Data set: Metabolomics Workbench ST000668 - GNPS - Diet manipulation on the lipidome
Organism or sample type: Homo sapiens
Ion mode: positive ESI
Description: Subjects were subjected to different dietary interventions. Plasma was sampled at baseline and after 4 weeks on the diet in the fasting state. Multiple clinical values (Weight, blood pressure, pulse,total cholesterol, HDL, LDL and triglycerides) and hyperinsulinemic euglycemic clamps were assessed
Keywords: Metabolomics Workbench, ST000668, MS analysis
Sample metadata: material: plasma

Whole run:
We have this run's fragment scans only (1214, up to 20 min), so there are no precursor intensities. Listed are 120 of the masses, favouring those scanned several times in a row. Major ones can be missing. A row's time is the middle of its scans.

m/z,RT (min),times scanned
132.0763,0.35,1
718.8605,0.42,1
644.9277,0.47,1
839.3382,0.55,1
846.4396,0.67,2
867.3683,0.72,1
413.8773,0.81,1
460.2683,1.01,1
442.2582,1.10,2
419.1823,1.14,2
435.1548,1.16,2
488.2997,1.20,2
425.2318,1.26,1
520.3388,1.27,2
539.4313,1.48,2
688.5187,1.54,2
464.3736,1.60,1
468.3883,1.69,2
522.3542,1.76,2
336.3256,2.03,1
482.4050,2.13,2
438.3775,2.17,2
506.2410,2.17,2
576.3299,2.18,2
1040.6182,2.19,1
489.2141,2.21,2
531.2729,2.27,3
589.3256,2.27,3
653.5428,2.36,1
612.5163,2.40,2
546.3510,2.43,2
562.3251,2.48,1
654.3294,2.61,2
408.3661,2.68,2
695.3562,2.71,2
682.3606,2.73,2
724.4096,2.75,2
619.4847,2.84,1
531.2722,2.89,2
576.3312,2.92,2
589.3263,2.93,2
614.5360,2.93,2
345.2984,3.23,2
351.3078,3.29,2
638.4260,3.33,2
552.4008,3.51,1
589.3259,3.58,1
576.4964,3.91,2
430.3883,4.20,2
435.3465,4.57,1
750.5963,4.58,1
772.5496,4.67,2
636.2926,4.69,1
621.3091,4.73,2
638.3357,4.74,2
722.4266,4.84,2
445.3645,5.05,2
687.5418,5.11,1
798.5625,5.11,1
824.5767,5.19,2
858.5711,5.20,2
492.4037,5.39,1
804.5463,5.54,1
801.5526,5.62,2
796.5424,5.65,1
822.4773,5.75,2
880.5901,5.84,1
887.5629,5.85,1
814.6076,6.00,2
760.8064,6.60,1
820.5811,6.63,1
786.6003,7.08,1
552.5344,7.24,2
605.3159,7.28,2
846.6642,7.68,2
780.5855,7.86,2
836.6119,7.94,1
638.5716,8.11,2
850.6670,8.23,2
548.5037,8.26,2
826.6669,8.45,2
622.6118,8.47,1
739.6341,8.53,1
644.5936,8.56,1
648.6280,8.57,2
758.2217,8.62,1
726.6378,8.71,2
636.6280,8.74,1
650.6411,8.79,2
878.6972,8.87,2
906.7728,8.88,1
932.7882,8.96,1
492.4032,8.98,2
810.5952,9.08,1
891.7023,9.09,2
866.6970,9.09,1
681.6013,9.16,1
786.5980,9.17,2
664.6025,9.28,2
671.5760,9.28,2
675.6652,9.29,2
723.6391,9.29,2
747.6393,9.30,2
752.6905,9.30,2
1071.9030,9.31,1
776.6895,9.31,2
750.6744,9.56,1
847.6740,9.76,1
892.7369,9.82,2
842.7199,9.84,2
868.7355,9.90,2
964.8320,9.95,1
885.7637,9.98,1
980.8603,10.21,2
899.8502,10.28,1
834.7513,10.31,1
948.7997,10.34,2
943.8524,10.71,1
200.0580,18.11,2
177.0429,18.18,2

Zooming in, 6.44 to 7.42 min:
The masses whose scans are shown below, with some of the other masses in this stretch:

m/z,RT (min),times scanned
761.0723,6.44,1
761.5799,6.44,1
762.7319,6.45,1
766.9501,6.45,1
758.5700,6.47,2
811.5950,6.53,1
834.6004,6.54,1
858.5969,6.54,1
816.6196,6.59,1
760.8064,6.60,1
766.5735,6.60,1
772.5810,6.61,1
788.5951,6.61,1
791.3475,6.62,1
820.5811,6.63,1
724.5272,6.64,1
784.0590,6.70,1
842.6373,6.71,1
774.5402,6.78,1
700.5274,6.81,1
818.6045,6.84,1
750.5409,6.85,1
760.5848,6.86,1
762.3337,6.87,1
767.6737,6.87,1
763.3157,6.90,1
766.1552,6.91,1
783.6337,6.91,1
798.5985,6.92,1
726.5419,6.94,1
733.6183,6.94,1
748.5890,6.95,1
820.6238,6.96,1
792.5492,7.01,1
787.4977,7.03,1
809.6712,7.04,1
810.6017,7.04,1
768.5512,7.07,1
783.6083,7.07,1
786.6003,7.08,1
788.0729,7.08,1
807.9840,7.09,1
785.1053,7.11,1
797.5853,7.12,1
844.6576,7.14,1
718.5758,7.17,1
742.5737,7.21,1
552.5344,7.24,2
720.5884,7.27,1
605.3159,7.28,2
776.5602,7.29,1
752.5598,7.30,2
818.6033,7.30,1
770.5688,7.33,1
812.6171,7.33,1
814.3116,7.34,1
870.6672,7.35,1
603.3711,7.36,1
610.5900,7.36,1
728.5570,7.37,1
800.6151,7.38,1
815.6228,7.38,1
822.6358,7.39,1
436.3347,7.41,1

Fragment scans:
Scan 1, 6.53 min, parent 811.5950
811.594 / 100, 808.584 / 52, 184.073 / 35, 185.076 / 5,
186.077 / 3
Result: Ion formula probably C45H84N2O8P+. This scan alone may not settle the call.

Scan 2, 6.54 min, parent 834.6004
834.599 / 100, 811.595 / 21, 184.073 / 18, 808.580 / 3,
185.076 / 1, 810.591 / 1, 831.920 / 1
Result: Fragments are those of a phosphatidylcholine. Mass fits PC 40:6, C48H84NO8P, as [M+H]+.
Peaks:
- 834.599 C48H85NO8P+ (precursor)
- 808.580 C46H83NO8P+ (C2H2 lost)
- 184.073 C5H15NO4P+

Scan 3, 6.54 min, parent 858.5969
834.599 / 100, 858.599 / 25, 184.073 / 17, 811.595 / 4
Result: Ion formula probably C50H85NO8P+.

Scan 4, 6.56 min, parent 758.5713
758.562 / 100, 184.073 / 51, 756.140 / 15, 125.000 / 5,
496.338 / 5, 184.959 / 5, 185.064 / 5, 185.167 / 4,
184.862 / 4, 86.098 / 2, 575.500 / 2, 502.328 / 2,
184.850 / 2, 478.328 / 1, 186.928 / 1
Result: Fragments are those of a phosphatidylcholine. Mass fits PC 34:2, C42H80NO8P, as [M+H]+.
Peaks:
- 758.562 C42H81NO8P+ (precursor)
- 575.500 C37H67O4+
- 502.328 C26H49NO6P+
- 496.338 C24H51NO7P+
- 184.073 C5H15NO4P+
- 125.000 C2H6O4P+

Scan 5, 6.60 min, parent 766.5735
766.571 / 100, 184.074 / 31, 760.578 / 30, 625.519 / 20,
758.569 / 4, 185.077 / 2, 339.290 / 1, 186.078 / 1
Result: [M+H]+ of PC O-36:5, C44H80NO7P (rule-based lipid annotation). Only the total of carbons and double bonds is known.
Peaks:
- 766.571 C44H81NO7P+ (precursor)
- 339.290 C21H39O3+
- 184.074 C5H15NO4P+

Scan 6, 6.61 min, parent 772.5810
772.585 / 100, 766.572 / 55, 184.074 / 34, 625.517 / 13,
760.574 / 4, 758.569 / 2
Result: Ion formula probably C43H83NO8P+. This scan alone may not settle the call.

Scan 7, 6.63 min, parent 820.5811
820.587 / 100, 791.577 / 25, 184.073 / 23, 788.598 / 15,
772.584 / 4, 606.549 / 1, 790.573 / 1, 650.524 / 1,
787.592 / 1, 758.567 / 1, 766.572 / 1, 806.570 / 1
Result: Ion formula probably C47H83NO8P+. Confidence 0.72.
Peaks:
- 820.587 C47H83NO8P+ (precursor)
- 791.577 C46H82NO7P+•
- 184.073 C5H15NO4P+

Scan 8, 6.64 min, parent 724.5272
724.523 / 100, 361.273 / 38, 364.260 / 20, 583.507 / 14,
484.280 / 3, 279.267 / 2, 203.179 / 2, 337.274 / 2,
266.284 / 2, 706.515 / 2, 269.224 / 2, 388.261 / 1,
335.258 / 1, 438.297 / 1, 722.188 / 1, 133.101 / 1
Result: Composition C41H75NO7P+; not identified further. Confidence 1.00.
Peaks:
- 724.523 C41H75NO7P+ (precursor)
- 706.515 C41H73NO6P+ (H2O lost)
- 583.507 C39H67O3+
- 484.280 C25H43NO6P+
- 364.260 C18H39NO4P+
- 361.273 C23H37O3+
- 337.274 C21H37O3+
- 279.267 C19H35O+
- 266.284 C18H36N+
- 203.179 C15H23+

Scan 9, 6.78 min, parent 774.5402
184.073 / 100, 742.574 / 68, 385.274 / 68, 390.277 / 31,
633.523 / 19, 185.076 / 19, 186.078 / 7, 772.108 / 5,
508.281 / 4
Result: Composition C45H77NO7P+; not identified further. Confidence 0.99.
Peaks:
- 633.523 C43H69O3+
- 508.281 C27H43NO6P+
- 385.274 C25H37O3+
- 184.073 C5H15NO4P+

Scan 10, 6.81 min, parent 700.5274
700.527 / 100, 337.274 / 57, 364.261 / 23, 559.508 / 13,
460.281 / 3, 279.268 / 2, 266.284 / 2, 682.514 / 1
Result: Tentatively the lipid PE O-34:3 (C39H74NO7P, [M+H]+). Confidence 0.58.
Peaks:
- 700.527 C39H75NO7P+ (precursor)
- 559.508 C37H67O3+
- 460.281 C23H43NO6P+
- 337.274 C21H37O3+

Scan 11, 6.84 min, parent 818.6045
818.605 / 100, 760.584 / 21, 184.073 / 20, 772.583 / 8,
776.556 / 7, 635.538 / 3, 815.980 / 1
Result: ether phosphatidylcholine; PC O-40:7; C48H84NO7P; [M+H]+.
Peaks:
- 818.605 C48H85NO7P+ (precursor)
- 776.556 C45H79NO7P+ (C3H6 lost)
- 184.073 C5H15NO4P+

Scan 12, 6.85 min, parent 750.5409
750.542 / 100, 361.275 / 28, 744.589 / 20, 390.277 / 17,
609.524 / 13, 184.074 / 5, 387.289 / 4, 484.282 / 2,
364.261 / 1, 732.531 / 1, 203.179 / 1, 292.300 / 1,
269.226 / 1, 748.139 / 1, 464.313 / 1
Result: Composition C43H77NO7P+; not identified further. Confidence 0.99.
Peaks:
- 750.542 C43H77NO7P+ (precursor)
- 732.531 C43H75NO6P+ (H2O lost)
- 609.524 C41H69O3+
- 484.282 C25H43NO6P+
- 387.289 C25H39O3+
- 361.275 C23H37O3+
- 184.074 C5H15NO4P+

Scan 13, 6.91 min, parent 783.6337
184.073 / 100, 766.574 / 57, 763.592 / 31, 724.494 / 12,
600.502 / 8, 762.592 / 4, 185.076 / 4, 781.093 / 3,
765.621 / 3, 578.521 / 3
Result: [M+H]+ of SM 40:3;O2, C45H87N2O6P (rule-based lipid annotation).
Peaks:
- 184.073 C5H15NO4P+

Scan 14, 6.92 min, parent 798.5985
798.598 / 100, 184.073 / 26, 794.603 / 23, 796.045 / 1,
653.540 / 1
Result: Ion formula probably C45H85NO8P+.
Peaks:
- 798.598 C45H85NO8P+ (precursor)
- 184.073 C5H15NO4P+

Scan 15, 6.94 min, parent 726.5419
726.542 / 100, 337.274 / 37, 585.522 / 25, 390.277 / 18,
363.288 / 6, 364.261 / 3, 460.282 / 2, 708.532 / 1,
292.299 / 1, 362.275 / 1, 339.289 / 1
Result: Lipid PE O-36:4 (C41H76NO7P, [M+H]+); chains and positions are not fixed. Confidence 0.99.
Peaks:
- 726.542 C41H77NO7P+ (precursor)
- 585.522 C39H69O3+
- 460.282 C23H43NO6P+
- 363.288 C23H39O3+
- 337.274 C21H37O3+

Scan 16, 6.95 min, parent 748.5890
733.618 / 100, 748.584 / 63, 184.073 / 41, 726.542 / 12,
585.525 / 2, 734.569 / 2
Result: Ion formula probably C41H83NO8P+. This scan alone may not settle the call. Some main peaks are unassigned, so the spectrum may be mixed.

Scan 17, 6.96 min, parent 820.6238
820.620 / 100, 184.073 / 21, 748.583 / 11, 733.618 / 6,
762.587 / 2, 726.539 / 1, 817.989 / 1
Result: [M+H]+ of PC O-40:6, C48H86NO7P (rule-based lipid annotation).
Peaks:
- 820.620 C48H87NO7P+ (precursor)
- 762.587 C46H83O6P+•
- 184.073 C5H15NO4P+

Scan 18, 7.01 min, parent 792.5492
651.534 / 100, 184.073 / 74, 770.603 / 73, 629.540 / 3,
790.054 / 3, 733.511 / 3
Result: Ion formula probably C45H79NO8P+. Confidence 0.85.
Peaks:
- 651.534 C43H71O4+
- 184.073 C5H15NO4P+

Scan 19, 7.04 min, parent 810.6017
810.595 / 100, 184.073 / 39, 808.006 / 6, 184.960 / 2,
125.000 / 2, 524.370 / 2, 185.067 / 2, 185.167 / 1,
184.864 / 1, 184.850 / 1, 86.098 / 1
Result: Lipid: PC 38:4 (C46H84NO8P, [M+H]+).
Peaks:
- 810.595 C46H85NO8P+ (precursor)
- 524.370 C26H55NO7P+
- 184.073 C5H15NO4P+
- 125.000 C2H6O4P+

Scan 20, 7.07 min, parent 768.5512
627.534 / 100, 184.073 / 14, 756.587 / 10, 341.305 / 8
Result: Composition C43H79NO8P+; not identified further. Confidence 0.94.
Peaks:
- 627.534 C41H71O4+
- 341.305 C21H41O3+
- 184.073 C5H15NO4P+

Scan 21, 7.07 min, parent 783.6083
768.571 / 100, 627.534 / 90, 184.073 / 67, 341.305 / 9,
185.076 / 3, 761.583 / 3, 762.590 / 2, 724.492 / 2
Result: Ion formula probably C45H85NO7P+. The selected precursor is its M+1 isotope peak. Confidence 0.73.

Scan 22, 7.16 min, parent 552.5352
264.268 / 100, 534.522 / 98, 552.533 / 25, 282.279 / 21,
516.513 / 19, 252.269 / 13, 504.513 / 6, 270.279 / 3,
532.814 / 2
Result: Fragments are those of a ceramide. Mass fits Cer 18:1;O2/17:0, C35H69NO3, as [M+H]+.
Peaks:
- 552.533 C35H70NO3+ (precursor)
- 534.522 C35H68NO2+ (H2O lost)
- 516.513 C35H66NO+ (2 H2O lost)
- 504.513 C34H66NO+ (CH4O2 lost)
- 282.279 C18H36NO+
- 264.268 C18H34N+
- 252.269 C17H34N+

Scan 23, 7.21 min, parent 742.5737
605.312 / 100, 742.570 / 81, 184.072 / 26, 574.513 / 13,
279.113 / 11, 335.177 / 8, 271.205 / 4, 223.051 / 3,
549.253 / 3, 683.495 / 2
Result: Ion formula probably C42H81NO7P+.

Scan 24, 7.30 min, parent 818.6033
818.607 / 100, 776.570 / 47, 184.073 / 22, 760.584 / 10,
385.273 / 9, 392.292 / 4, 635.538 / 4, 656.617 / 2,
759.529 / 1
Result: Ion formula probably C48H85NO7P+. Confidence 0.74. Likely class: Glycerophospholipids. This scan alone may not settle the call.
Peaks:
- 818.607 C48H85NO7P+ (precursor)
- 776.570 C46H81O7P+•
- 392.292 C20H43NO4P+
- 184.073 C5H15NO4P+

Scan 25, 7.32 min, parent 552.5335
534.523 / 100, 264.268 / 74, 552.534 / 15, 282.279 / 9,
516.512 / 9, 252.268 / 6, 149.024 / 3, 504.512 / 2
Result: Level 3: Cer 18:1;O2/17:0 | C35H69NO3 | [M+H]+.
Peaks:
- 552.534 C35H70NO3+ (precursor)
- 534.523 C35H68NO2+ (H2O lost)
- 516.512 C35H66NO+ (2 H2O lost)
- 282.279 C18H36NO+
- 264.268 C18H34N+
- 252.268 C17H34N+

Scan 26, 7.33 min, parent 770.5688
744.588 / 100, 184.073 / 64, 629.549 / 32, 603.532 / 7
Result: Ion formula probably C43H81NO8P+.

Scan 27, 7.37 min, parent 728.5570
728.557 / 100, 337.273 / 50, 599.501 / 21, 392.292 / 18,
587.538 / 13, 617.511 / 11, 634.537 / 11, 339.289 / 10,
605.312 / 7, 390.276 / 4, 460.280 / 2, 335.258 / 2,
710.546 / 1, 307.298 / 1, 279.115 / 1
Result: Composition C41H79NO7P+; not identified further. Confidence 1.00. Likely class: Glycerophospholipids.
Peaks:
- 728.557 C41H79NO7P+ (precursor)
- 599.501 C39H67O4+
- 587.538 C39H71O3+
- 460.280 C23H43NO6P+
- 390.276 C20H41NO4P+
- 339.289 C21H39O3+
- 337.273 C21H37O3+

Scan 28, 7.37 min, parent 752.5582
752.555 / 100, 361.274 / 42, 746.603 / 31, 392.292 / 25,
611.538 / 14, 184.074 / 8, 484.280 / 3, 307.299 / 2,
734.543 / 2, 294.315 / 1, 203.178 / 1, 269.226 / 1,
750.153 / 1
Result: Composition C43H79NO7P+; not identified further. Confidence 0.99.
Peaks:
- 752.555 C43H79NO7P+ (precursor)
- 611.538 C41H71O3+
- 484.280 C25H43NO6P+
- 361.274 C23H37O3+
- 184.074 C5H15NO4P+

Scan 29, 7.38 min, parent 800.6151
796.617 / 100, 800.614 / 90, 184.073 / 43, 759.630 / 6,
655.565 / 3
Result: Ion formula probably C45H87NO8P+.

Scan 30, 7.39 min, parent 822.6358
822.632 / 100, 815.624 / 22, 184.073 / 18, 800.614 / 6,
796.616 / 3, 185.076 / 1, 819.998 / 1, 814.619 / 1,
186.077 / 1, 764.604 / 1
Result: [M+H]+ of PC O-40:5, C48H88NO7P (rule-based lipid annotation).
Peaks:
- 822.632 C48H89NO7P+ (precursor)
- 796.616 C46H87NO7P+ (C2H2 lost)
- 184.073 C5H15NO4P+

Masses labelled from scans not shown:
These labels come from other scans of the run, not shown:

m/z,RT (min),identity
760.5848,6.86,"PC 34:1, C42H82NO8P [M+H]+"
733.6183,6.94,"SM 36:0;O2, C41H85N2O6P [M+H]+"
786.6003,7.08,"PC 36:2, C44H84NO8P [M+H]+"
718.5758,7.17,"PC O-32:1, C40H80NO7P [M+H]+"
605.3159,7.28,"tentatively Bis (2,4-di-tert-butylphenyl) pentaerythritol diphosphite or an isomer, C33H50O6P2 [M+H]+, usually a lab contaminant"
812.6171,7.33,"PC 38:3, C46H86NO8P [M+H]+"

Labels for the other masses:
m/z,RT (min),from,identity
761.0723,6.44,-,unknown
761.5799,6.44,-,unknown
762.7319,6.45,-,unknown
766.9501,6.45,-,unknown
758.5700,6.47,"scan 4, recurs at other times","PC 34:2, C42H80NO8P [M+H]+ (perhaps background, or a peak's tail)"
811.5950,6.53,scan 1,tentatively C45H84N2O8P+
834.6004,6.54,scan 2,"PC 40:6, C48H84NO8P [M+H]+"
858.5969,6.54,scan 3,tentatively C50H85NO8P+
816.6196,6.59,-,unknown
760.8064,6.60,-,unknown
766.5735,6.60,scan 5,"PC O-36:5, C44H80NO7P [M+H]+"
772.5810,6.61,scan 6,tentatively C43H83NO8P+
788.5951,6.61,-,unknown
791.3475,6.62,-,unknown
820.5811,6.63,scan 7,tentatively C47H83NO8P+
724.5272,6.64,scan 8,C41H75NO7P+
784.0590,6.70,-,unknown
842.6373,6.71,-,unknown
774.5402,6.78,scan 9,C45H77NO7P+
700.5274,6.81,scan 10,"tentatively PE O-34:3, C39H74NO7P [M+H]+"
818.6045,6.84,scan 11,"PC O-40:7, C48H84NO7P [M+H]+"
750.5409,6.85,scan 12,C43H77NO7P+
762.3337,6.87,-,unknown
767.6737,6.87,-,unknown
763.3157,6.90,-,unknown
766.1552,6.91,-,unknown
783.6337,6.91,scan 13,"SM 40:3;O2, C45H87N2O6P [M+H]+"
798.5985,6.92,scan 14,tentatively C45H85NO8P+
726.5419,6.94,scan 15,"PE O-36:4, C41H76NO7P [M+H]+"
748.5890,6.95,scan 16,tentatively C41H83NO8P+ (the spectrum may be mixed)
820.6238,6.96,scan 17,"PC O-40:6, C48H86NO7P [M+H]+"
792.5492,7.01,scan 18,tentatively C45H79NO8P+
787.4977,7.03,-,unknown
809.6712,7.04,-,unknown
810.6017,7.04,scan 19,"PC 38:4, C46H84NO8P [M+H]+"
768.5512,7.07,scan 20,C43H79NO8P+
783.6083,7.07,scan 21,perhaps an isotope peak of C45H85NO7P+
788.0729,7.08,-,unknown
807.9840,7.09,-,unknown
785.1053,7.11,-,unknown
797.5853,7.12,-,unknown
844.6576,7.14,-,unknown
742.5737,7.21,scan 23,tentatively C42H81NO7P+
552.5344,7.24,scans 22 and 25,"Cer 18:1;O2/17:0, C35H69NO3 [M+H]+"
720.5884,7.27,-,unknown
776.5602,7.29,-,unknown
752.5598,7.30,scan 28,C43H79NO7P+
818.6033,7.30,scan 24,tentatively C48H85NO7P+
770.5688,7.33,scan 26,tentatively C43H81NO8P+
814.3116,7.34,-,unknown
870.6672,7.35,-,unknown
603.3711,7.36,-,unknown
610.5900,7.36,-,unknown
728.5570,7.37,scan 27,C41H79NO7P+
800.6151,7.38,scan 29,tentatively C45H87NO8P+
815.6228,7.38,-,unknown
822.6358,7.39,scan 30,"PC O-40:5, C48H88NO7P [M+H]+"
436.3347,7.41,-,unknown